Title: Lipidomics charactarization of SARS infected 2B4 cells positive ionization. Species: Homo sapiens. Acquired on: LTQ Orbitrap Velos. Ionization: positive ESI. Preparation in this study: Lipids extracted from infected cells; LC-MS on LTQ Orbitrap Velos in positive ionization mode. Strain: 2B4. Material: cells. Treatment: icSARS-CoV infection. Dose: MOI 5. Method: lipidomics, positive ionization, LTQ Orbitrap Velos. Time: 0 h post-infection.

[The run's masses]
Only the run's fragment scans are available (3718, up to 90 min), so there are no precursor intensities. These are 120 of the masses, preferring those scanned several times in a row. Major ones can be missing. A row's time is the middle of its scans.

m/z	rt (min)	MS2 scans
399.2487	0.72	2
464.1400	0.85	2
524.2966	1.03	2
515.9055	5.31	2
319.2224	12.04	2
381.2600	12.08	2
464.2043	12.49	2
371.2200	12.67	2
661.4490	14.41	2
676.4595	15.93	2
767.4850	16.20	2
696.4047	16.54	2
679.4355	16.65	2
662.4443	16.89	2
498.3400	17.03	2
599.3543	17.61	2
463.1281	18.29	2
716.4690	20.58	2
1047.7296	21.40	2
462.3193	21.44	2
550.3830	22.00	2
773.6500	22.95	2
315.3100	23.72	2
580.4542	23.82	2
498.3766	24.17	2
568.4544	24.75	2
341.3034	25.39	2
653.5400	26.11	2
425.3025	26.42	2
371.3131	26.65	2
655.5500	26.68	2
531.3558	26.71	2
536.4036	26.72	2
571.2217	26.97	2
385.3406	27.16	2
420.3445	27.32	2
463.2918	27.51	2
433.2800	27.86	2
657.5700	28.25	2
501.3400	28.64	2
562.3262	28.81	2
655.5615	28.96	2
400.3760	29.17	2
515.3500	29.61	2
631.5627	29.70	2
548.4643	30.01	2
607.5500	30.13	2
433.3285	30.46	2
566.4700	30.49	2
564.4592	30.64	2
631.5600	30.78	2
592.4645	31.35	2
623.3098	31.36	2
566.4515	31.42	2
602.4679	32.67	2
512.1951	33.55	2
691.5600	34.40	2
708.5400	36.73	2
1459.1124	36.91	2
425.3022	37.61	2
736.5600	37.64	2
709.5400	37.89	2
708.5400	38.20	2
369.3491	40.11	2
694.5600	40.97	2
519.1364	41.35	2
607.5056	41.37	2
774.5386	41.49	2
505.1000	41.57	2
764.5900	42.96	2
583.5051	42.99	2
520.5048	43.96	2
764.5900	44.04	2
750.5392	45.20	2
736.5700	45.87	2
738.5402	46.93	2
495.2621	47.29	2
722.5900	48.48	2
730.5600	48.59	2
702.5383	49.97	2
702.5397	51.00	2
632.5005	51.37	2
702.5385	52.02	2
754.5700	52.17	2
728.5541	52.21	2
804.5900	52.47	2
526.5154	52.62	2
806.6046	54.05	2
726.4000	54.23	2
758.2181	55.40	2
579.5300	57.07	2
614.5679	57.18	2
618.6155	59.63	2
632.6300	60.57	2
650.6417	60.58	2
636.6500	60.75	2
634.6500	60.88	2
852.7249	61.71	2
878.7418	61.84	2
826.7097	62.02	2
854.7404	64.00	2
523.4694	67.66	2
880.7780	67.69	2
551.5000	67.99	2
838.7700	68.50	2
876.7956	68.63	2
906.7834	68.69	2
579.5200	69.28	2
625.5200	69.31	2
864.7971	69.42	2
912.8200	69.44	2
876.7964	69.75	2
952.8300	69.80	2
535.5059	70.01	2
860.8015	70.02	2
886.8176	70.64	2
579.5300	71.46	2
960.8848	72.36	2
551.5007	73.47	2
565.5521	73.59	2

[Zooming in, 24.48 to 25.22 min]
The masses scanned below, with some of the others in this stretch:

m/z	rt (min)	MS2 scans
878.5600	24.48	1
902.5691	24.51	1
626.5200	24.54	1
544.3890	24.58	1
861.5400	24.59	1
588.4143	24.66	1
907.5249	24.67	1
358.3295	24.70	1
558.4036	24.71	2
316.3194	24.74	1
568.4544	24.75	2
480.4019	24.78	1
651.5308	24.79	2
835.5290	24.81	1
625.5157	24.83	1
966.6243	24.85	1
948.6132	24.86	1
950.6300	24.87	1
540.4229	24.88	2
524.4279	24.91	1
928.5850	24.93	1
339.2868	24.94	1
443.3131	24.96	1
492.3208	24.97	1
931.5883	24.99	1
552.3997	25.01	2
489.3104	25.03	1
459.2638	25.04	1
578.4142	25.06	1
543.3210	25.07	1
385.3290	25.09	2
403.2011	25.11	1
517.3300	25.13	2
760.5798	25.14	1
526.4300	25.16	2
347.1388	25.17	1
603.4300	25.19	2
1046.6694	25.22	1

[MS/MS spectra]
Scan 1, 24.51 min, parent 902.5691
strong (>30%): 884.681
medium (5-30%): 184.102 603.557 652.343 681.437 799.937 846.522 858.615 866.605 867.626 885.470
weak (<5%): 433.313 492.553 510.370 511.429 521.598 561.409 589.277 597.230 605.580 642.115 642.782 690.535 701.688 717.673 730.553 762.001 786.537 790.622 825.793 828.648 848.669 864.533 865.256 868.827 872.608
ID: Tentative composition C47H85NO13P+. Another ion of the same compound would help confirm this. Some main peaks are unassigned, so the spectrum may be mixed.

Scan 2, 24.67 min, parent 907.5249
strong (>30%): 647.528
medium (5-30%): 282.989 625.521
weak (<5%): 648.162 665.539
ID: Likely formula C47H81O13P ([M+Na]+, ion C47H81NaO13P+). This scan alone may not settle the call. Confidence 0.76.

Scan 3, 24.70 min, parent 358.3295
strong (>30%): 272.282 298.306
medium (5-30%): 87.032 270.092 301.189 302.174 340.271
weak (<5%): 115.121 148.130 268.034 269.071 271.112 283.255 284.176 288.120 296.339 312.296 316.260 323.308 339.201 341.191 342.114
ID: Tentative composition C21H44NO3+. This scan alone may not settle the call. Some main peaks are unassigned, so the spectrum may be mixed.

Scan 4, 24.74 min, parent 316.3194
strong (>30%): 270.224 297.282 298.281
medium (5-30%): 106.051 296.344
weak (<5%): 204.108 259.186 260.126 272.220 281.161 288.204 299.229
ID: Tentative composition C19H42NO2+.

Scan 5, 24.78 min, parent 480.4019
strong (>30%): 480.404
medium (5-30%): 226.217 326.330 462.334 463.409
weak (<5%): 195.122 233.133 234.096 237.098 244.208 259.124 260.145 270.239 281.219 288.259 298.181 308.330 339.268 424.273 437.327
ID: Tentative composition C29H54NO4+. This scan alone may not settle the call.

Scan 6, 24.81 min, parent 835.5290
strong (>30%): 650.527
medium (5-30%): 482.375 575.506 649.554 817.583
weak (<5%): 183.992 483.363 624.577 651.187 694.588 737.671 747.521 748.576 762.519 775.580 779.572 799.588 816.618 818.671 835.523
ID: Tentative composition C43H80O13P+. This scan alone may not settle the call. Confidence 0.72.

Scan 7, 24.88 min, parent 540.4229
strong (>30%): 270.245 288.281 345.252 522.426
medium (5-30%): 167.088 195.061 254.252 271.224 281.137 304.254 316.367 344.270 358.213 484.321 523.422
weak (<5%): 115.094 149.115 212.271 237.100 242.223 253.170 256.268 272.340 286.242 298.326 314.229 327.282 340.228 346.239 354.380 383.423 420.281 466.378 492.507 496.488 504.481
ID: Tentative composition C31H58NO6+.

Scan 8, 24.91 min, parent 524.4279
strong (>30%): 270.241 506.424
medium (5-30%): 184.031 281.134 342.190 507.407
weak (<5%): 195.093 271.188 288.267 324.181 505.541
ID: Tentative composition C31H58NO5+. This scan alone may not settle the call.

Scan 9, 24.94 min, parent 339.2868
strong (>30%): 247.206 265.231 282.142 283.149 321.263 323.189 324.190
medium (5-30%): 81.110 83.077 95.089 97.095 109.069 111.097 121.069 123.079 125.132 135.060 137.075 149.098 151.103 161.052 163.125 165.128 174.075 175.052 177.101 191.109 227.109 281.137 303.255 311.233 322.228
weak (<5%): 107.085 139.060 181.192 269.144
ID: Tentative composition C21H39O3+. This scan alone may not settle the call. Some main peaks are unassigned, so the spectrum may be mixed.

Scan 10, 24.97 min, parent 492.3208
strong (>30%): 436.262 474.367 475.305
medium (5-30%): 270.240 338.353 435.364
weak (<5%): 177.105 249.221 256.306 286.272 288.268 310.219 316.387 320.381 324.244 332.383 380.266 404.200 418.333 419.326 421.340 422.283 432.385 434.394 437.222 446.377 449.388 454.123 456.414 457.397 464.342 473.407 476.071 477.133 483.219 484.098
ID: Tentative composition C28H47NO4P+. Another ion of the same compound would help confirm this. Some main peaks are unassigned, so the spectrum may be mixed.

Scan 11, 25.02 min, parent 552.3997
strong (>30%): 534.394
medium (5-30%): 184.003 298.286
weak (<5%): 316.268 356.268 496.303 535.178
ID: Ion formula C28H59NO7P+; adduct and structure open. This scan alone may not settle the call.

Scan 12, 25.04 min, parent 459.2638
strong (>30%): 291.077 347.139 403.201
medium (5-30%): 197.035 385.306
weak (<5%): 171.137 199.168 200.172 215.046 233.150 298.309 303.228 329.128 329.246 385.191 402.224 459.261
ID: Tentative composition C27H40O4P+. Confidence 0.54.
Peaks: 197.035 C9H10O3P+; 291.077 C15H16O4P+; 347.139 C19H24O4P+; 403.201 C23H32O4P+ (C4H8 lost); 459.261 C27H40O4P+ (precursor)

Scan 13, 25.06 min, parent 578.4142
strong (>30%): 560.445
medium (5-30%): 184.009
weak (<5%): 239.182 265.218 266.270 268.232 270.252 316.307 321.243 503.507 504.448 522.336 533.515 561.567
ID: Ion formula C30H61NO7P+; adduct and structure open. This scan alone may not settle the call. Some main peaks are unassigned, so the spectrum may be mixed.

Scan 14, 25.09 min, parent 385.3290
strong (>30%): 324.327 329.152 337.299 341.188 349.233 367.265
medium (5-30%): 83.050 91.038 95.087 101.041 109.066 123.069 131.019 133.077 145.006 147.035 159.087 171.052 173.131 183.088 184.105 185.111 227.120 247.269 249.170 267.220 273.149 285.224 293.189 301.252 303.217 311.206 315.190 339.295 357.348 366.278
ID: Ion formula C23H45O4+; adduct and structure open. This scan alone may not settle the call. Some main peaks are unassigned, so the spectrum may be mixed.

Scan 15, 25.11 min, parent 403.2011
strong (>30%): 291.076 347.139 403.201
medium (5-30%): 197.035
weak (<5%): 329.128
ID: Tentative composition C23H32O4P+. Confidence 0.60.
Candidates for C23H31O4P [M+H]+, with the chance of each: Cc1cc2c(c(C(C)(C)C)c1)OP(=O)(O)Oc1c(cc(C)cc1C(C)(C)C)C2 (31%); not listed (69%)
Peaks: 197.035 C9H10O3P+; 291.076 C15H16O4P+; 347.139 C19H24O4P+ (C4H8 lost); 403.201 C23H32O4P+ (precursor)

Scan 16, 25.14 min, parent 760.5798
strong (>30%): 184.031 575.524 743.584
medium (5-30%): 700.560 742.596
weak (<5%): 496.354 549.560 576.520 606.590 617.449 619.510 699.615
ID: Tentative composition C42H83NO8P+. This scan alone may not settle the call. Confidence 0.73.
Peaks: 700.560 C40H79NO6P+ (C2H4O2 lost)

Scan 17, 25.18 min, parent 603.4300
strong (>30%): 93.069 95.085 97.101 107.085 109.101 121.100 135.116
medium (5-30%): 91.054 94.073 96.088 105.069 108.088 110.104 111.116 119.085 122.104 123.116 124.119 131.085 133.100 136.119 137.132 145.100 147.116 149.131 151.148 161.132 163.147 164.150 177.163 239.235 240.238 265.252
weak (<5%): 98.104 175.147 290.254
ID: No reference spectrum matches. No formula scored well. By mass alone: 163.147 C12H19+, 161.132 C12H17+, 151.148 C11H19+, 149.131 C11H17+, 147.116 C11H15+, 145.100 C11H13+, 137.132 C10H17+, 135.116 C10H15+, 133.100 C10H13+, 131.085 C10H11+, 123.116 C9H15+, 121.100 C9H13+, 119.085 C9H11+, 111.116 C8H15+, 109.101 C8H13+, 107.085 C8H11+, 105.069 C8H9+, 97.101 C7H13+, 95.085 C7H11+, 93.069 C7H9+, 91.054 C7H7+.

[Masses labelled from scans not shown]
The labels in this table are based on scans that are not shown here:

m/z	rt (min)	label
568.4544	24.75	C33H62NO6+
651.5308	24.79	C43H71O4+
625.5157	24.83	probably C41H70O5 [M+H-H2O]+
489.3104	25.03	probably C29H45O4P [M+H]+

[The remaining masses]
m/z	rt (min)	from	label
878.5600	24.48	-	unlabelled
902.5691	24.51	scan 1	tentatively C47H85NO13P+ (the spectrum may be mixed)
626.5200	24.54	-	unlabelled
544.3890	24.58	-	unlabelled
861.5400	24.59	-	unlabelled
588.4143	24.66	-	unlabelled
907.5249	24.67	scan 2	probably C47H81O13P [M+Na]+
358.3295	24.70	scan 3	tentatively C21H44NO3+ (the spectrum may be mixed)
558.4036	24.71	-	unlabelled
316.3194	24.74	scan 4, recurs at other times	tentatively C19H42NO2+ (perhaps background, or a peak's tail)
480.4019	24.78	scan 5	tentatively C29H54NO4+
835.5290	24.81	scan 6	tentatively C43H80O13P+
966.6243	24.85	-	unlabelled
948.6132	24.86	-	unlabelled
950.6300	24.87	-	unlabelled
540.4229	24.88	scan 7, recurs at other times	tentatively C31H58NO6+ (perhaps background, or a peak's tail)
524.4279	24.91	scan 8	tentatively C31H58NO5+
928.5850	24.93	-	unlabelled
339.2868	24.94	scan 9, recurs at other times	tentatively C21H39O3+ (the spectrum may be mixed) (perhaps background, or a peak's tail)
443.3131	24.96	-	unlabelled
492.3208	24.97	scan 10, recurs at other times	tentatively C28H47NO4P+ (the spectrum may be mixed) (perhaps background, or a peak's tail)
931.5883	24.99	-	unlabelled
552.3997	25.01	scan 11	probably C28H59NO7P+
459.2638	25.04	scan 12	tentatively C27H40O4P+
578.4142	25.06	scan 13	probably C30H61NO7P+ (the spectrum may be mixed)
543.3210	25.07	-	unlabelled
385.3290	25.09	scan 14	probably C23H45O4+ (the spectrum may be mixed)
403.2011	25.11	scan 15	tentatively C23H32O4P+
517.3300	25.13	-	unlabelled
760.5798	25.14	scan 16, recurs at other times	tentatively C42H83NO8P+ (perhaps background, or a peak's tail)
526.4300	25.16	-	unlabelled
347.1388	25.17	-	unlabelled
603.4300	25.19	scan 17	unlabelled
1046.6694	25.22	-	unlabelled